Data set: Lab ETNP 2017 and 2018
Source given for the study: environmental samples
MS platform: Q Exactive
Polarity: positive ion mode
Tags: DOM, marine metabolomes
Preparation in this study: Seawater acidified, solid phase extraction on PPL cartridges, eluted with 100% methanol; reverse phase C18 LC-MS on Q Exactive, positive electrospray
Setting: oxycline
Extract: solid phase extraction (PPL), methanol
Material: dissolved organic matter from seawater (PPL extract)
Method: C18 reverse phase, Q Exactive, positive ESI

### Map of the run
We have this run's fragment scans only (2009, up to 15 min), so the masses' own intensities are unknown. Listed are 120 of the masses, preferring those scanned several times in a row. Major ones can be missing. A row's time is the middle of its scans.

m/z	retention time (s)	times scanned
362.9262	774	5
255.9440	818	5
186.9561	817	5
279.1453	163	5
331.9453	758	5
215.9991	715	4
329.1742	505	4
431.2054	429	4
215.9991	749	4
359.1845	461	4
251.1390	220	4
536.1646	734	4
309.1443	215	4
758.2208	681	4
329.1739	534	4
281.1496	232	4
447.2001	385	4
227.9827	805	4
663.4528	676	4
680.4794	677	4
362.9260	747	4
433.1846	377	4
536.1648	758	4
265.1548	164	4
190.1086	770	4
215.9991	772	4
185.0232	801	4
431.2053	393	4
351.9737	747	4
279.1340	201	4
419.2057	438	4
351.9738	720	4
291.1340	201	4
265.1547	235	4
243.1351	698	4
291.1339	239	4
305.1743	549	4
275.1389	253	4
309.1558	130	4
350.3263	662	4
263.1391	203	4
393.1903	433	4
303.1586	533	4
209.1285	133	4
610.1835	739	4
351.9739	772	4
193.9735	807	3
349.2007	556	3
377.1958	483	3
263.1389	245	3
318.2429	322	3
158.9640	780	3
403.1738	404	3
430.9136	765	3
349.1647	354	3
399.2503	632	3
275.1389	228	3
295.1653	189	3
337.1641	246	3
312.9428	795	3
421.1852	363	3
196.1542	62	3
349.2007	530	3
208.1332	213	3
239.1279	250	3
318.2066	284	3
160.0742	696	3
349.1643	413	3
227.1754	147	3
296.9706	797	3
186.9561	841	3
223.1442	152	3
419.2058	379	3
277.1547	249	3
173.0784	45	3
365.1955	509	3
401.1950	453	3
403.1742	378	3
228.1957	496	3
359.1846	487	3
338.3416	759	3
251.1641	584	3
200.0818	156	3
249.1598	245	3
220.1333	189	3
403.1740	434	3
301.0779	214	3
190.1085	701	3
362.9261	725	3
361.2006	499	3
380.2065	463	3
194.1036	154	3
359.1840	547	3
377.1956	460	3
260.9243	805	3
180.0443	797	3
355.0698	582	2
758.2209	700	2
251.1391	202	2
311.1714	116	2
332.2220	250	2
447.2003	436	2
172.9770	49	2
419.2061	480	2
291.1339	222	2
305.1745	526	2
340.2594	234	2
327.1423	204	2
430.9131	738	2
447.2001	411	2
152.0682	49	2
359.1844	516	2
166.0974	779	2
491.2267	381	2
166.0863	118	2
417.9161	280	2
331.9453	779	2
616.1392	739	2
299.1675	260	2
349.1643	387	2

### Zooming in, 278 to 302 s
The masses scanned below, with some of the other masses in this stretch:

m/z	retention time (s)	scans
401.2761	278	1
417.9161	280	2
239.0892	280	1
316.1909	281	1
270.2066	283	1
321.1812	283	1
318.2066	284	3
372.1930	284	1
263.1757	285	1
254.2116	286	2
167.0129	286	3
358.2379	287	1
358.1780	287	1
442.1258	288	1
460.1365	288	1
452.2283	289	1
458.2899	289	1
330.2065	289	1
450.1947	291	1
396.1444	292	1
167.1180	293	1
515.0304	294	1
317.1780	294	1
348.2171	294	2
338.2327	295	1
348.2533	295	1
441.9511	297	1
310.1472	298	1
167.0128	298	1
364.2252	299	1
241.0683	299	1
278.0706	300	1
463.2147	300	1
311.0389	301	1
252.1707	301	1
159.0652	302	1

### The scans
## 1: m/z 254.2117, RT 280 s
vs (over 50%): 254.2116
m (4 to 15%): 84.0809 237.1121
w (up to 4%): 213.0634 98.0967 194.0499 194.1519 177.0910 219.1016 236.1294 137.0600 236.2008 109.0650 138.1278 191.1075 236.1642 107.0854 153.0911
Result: Ion formula probably C15H28NO2+.
Peaks: 254.2116 C15H28NO2+ precursor; 236.2008 C15H26NO+ loss of H2O; 153.0911 C9H13O2+; 138.1278 C9H16N+; 137.0600 C8H9O2+; 109.0650 C7H9O+; 107.0854 C8H11+; 98.0967 C6H12N+; 84.0809 C5H10N+

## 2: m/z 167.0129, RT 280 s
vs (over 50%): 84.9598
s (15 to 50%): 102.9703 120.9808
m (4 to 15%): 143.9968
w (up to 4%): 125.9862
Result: Reads as inorganic or metal-containing ion.

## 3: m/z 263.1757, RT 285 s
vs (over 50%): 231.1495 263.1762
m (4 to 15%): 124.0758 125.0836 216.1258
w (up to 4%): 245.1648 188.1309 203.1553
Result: The ion is C15H23N2O2+.
Peaks: 263.1762 C15H23N2O2+ precursor; 231.1495 C14H19N2O+ loss of CH4O; 124.0758 C7H10NO+

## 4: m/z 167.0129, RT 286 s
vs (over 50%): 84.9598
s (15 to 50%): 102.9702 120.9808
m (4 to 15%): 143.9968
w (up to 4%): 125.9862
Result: Reads as inorganic or metal-containing ion.

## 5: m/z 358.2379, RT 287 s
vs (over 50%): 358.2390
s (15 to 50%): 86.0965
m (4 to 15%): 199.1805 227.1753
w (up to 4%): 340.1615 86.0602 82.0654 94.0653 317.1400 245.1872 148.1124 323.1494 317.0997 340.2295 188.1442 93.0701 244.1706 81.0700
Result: Low-mass fragments fit 148.1124 C10H14N+, 94.0653 C6H8N+, 86.0965 C5H12N+, 86.0602 C4H8NO+, 82.0654 C5H8N+. Possible markers: 86.0965 (leucine or isoleucine immonium).

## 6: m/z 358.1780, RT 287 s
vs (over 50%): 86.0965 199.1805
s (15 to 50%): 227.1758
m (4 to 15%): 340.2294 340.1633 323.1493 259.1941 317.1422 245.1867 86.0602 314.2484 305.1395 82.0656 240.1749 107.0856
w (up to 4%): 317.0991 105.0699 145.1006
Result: Low-mass fragments fit 86.0965 C5H12N+, 86.0602 C4H8NO+. Possible markers: 86.0965 (leucine or isoleucine immonium).

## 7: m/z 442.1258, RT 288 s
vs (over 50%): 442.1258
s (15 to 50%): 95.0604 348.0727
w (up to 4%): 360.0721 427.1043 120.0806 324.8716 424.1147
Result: Candidate ion formulas, none certain: C21H20N3O8+ 0.14. Low-mass fragments fit 95.0604 C5H7N2+.

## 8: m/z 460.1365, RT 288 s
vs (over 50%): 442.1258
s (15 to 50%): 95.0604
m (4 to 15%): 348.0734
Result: Candidate ion formulas, none certain: C21H22N3O9+ 0.15; C22H18N7O5+ 0.12. Losses from the precursor: H2O to 442.1258. Low-mass fragments fit 95.0604 C5H7N2+.

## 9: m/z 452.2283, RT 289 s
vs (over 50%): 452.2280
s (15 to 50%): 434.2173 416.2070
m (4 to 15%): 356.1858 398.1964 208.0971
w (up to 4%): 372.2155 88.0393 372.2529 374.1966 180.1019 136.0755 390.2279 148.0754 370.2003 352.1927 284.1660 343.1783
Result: Formula only (level 4): C23H33NO8, [M+H]+.
Peaks: 452.2280 C23H34NO8+ precursor; 434.2173 C23H32NO7+ loss of H2O; 416.2070 C23H30NO6+ loss of 2 H2O; 398.1964 C23H28NO5+ loss of 3 H2O; 390.2279 C22H32NO5+ loss of CH2O3; 374.1966 C21H28NO5+ loss of C2H6O3; 372.2155 C22H30NO4+ loss of CH4O4; 370.2003 C22H28NO4+; 356.1858 C21H26NO4+; 208.0971 C11H14NO3+; 180.1019 C10H14NO2+; 148.0754 C9H10NO+; 136.0755 C8H10NO+; 88.0393 C3H6NO2+

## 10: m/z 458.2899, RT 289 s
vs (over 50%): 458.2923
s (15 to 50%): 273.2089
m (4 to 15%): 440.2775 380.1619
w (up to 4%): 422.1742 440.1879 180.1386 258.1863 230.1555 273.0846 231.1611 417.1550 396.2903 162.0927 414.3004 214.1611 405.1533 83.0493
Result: Ion formula probably C27H40NO5+.

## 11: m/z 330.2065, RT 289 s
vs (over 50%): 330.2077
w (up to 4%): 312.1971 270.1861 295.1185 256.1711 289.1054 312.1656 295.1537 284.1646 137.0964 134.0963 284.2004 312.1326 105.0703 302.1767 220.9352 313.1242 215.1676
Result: The ion is C20H28NO3+.
Peaks: 330.2077 C20H28NO3+ precursor; 284.2004 C19H26NO+ loss of CH2O2; 284.1646 C18H22NO2+ loss of C2H6O; 270.1861 C18H24NO+ loss of C2H4O2; 215.1676 C15H21N+•; 137.0964 C9H13O+; 134.0963 C9H12N+; 105.0703 C8H9+
Ranked candidates for C20H27NO3 [M+H]+: Hetisine, C=C1CC23CC4C5C6(C)CC(O)CC57C(C2C(O)C1C(O)C37)N4C6, p=0.15; Trilostane, CC12CCC3C(CCC45OC4C(O)=C(C#N)CC35C)C1CCC2O, p=0.07; Tanwusine, C=C1C2CC3C4N5CC6(C)CC(O)CC47C6C5CC3(C1O)C7C2O, p=0.05; something else, p=0.73

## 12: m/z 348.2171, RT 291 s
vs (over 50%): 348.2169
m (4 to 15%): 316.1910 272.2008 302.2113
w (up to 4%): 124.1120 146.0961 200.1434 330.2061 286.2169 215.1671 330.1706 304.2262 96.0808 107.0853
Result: The ion is C20H30NO4+.
Peaks: 348.2169 C20H30NO4+ precursor; 330.2061 C20H28NO3+ loss of H2O; 316.1910 C19H26NO3+ loss of CH4O; 304.2262 C19H30NO2+ loss of CO2; 302.2113 C19H28NO2+ loss of CH2O2; 286.2169 C19H28NO+ loss of CH2O3; 272.2008 C18H26NO+ loss of C2H4O3; 200.1434 C14H18N+; 146.0961 C10H12N+; 124.1120 C8H14N+; 107.0853 C8H11+; 96.0808 C6H10N+

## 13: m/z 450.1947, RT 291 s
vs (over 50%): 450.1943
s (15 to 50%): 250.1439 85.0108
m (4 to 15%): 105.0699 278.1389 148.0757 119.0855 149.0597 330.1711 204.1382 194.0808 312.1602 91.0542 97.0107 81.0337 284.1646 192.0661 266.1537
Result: Candidate ion formulas, none certain: C23H32NO6S+ 0.76. Under C23H32NO6S+: assigned product ions: 330.1711 C19H24NO4+, 284.1646 C18H22NO2+, 278.1389 C15H20NO4+, 266.1537 C18H20NO+, 250.1439 C14H20NO3+, 204.1382 C13H18NO+, 194.0808 C10H12NO3+, 192.0661 C10H10NO3+, 149.0597 C9H9O2+, 148.0757 C9H10NO+, 119.0855 C9H11+, 105.0699 C8H9+, 97.0107 C5H5S+, 91.0542 C7H7+, 85.0108 C4H5S+, 81.0337 C5H5O+.

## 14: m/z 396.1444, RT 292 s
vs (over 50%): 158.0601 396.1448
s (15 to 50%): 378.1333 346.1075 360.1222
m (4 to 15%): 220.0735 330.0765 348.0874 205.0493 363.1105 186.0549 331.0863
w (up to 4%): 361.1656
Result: The ion is C22H22NO6+.
Peaks: 396.1448 C22H22NO6+ precursor; 378.1333 C22H20NO5+ loss of H2O; 360.1222 C22H18NO4+ loss of 2 H2O; 348.0874 C20H14NO5+; 346.1075 C21H16NO4+; 330.0765 C20H12NO4+; 220.0735 C12H12O4+•; 205.0493 C11H9O4+; 186.0549 C11H8NO2+; 158.0601 C10H8NO+

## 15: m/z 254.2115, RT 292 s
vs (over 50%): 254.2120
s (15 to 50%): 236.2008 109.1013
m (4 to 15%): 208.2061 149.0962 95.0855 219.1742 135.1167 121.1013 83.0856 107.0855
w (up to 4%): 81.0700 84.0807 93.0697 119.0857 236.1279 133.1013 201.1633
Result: The ion is C15H28NO2+.
Peaks: 254.2120 C15H28NO2+ precursor; 236.2008 C15H26NO+ loss of H2O; 219.1742 C15H23O+ loss of H2O + NH3; 208.2061 C14H26N+ loss of CH2O2; 201.1633 C15H21+ loss of 2 H2O + NH3; 135.1167 C10H15+; 133.1013 C10H13+; 121.1013 C9H13+; 119.0857 C9H11+; 109.1013 C8H13+; 107.0855 C8H11+; 95.0855 C7H11+; 93.0697 C7H9+; 83.0856 C6H11+; 81.0700 C6H9+

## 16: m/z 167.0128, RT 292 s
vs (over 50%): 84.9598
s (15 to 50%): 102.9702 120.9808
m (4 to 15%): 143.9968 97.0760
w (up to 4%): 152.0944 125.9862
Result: Reads as inorganic or metal-containing ion.

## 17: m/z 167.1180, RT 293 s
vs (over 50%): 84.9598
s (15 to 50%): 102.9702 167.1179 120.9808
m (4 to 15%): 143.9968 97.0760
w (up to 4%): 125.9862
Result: Ion formula probably C9H15N2O+. This spectrum alone may not be enough to confirm it. Much of the strong signal is not assigned to this ion.

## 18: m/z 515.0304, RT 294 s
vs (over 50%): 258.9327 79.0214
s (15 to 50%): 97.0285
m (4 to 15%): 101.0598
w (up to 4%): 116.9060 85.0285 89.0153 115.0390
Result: Low-mass fragments fit 101.0598 C5H9O2+, 97.0285 C5H5O2+.

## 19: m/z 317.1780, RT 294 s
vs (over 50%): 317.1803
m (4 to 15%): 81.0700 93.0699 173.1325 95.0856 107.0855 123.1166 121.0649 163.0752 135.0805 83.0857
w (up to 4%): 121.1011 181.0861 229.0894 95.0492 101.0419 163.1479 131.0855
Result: Candidate ion formulas, none certain: C16H29O4S+ 0.53. If right, neutral C16H28O4S, [M+H]+. Under C16H29O4S+: fragments: 229.0894 C11H17O3S+, 181.0861 C10H13O3+, 173.1325 C13H17+, 163.1479 C12H19+, 163.0752 C10H11O2+, 135.0805 C9H11O+, 131.0855 C10H11+, 123.1166 C9H15+, 121.1011 C9H13+, 121.0649 C8H9O+, 107.0855 C8H11+, 101.0419 C5H9S+, 95.0856 C7H11+, 95.0492 C6H7O+, 93.0699 C7H9+, 83.0857 C6H11+, 81.0700 C6H9+.

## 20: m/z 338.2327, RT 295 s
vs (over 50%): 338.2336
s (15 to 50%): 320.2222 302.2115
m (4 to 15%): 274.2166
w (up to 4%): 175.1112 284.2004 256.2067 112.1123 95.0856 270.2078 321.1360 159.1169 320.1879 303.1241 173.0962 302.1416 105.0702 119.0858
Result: C19H32NO4+; most likely C19H31NO4 as [M+H]+. No structure assigned.
Peaks: 338.2336 C19H32NO4+ precursor; 320.2222 C19H30NO3+ loss of H2O; 302.2115 C19H28NO2+ loss of 2 H2O; 284.2004 C19H26NO+ loss of 3 H2O; 274.2166 C18H28NO+ loss of CH2O2 + H2O; 256.2067 C18H26N+; 175.1112 C12H15O+; 173.0962 C12H13O+; 159.1169 C12H15+; 119.0858 C9H11+; 112.1123 C7H14N+; 105.0702 C8H9+; 95.0856 C7H11+

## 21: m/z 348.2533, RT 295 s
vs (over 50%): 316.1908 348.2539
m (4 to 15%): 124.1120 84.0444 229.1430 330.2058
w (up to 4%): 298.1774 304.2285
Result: Ion formula probably C21H34NO3+.

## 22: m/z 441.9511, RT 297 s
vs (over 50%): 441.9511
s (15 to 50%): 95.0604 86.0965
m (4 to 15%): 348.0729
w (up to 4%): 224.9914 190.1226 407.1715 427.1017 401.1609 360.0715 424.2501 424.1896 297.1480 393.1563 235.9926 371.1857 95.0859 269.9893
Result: Low-mass fragments fit 95.0859 C7H11+, 95.0604 C5H7N2+, 86.0965 C5H12N+. Possible markers: 86.0965 (leucine or isoleucine immonium).

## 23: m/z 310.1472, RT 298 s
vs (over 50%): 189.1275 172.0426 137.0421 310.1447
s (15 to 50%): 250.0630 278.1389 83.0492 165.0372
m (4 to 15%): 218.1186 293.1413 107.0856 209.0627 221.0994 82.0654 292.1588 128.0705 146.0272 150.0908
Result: Candidate ion formulas, none certain: C16H24NO3S+ 0.54. If right, neutral C16H23NO3S, [M+H]+. Under C16H24NO3S+: fragments: 221.0994 C13H17OS+, 209.0627 C11H13O2S+, 189.1275 C13H17O+, 172.0426 C7H10NO2S+, 165.0372 C9H9OS+, 150.0908 C9H12NO+, 146.0272 C5H8NO2S+, 137.0421 C8H9S+, 128.0705 C6H10NO2+, 107.0856 C8H11+, 83.0492 C5H7O+, 82.0654 C5H8N+.

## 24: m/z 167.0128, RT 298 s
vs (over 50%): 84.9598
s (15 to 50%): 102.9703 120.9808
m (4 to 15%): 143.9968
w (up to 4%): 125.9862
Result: Reads as inorganic or metal-containing ion.

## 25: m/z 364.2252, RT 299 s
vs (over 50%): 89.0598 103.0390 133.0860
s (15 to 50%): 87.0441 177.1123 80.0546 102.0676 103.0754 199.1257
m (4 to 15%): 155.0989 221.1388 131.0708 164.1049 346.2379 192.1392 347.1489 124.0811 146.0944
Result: Low-mass fragments fit 133.0860 C6H13O3+, 131.0708 C6H11O3+, 103.0754 C5H11O2+, 103.0390 C4H7O3+, 89.0598 C4H9O2+, 87.0441 C4H7O2+. Possible markers: 133.0860 (polyethylene glycol unit), 89.0598 (polyethylene glycol unit).

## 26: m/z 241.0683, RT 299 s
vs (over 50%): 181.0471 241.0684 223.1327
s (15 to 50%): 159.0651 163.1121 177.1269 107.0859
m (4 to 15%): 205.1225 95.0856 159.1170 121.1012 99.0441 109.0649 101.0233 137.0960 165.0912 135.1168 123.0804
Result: [M+Na]+ of C9H14O6; a weak lead is triacetin, CC(=O)OCC(COC(C)=O)OC(C)=O or something close to it.
Peaks: 241.0684 C9H14NaO6+ precursor; 181.0471 C7H10NaO4+ loss of C2H4O2; 159.0651 C7H11O4+ loss of C2H3NaO2; 123.0804 C8H11O+; 109.0649 C7H9O+; 101.0233 C4H5O3+; 99.0441 C5H7O2+; 95.0856 C7H11+
Ranked candidates for C9H14O6 [M+Na]+: triacetin, CC(=O)OCC(COC(C)=O)OC(C)=O, p=0.24; something else, p=0.76

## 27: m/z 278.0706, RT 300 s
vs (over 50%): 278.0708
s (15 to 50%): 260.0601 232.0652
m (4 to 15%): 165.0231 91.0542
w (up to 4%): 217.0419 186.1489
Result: Ion formula probably C11H12N5O2S+.
Peaks: 278.0708 C11H12N5O2S+ precursor; 260.0601 C11H10N5OS+ loss of H2O; 232.0652 C10H10N5S+ loss of CH2O2; 165.0231 C6H5N4S+; 91.0542 C7H7+

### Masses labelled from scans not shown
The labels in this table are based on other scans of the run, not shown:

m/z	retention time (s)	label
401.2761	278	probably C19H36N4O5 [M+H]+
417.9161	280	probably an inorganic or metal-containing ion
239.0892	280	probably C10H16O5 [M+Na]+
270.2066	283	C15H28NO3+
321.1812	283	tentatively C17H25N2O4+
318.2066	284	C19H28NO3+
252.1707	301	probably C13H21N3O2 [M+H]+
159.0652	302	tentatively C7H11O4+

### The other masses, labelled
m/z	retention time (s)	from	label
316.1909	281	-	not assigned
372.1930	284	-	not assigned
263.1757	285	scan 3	C15H23N2O2+
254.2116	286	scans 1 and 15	tentatively C15H28NO2+
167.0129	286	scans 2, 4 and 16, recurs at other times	probably an inorganic or metal-containing ion (perhaps background, or a peak's tail)
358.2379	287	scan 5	not assigned
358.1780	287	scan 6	not assigned
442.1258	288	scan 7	not assigned
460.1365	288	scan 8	not assigned
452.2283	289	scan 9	probably C23H33NO8 [M+H]+
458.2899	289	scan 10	tentatively C27H40NO5+
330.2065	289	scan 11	C20H28NO3+
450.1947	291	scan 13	not assigned
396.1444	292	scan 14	C22H22NO6+
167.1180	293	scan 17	tentatively C9H15N2O+ (the spectrum may be mixed)
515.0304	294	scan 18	not assigned
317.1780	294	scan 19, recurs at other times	not assigned (perhaps background, or a peak's tail)
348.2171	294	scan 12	C20H30NO4+
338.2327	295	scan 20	probably C19H31NO4 [M+H]+
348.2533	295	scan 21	tentatively C21H34NO3+
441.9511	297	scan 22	not assigned
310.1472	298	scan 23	not assigned
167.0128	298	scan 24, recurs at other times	probably an inorganic or metal-containing ion (perhaps background, or a peak's tail)
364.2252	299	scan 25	not assigned
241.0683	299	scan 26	tentatively triacetin or an isomer, C9H14O6 [M+Na]+
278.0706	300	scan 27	tentatively C11H12N5O2S+
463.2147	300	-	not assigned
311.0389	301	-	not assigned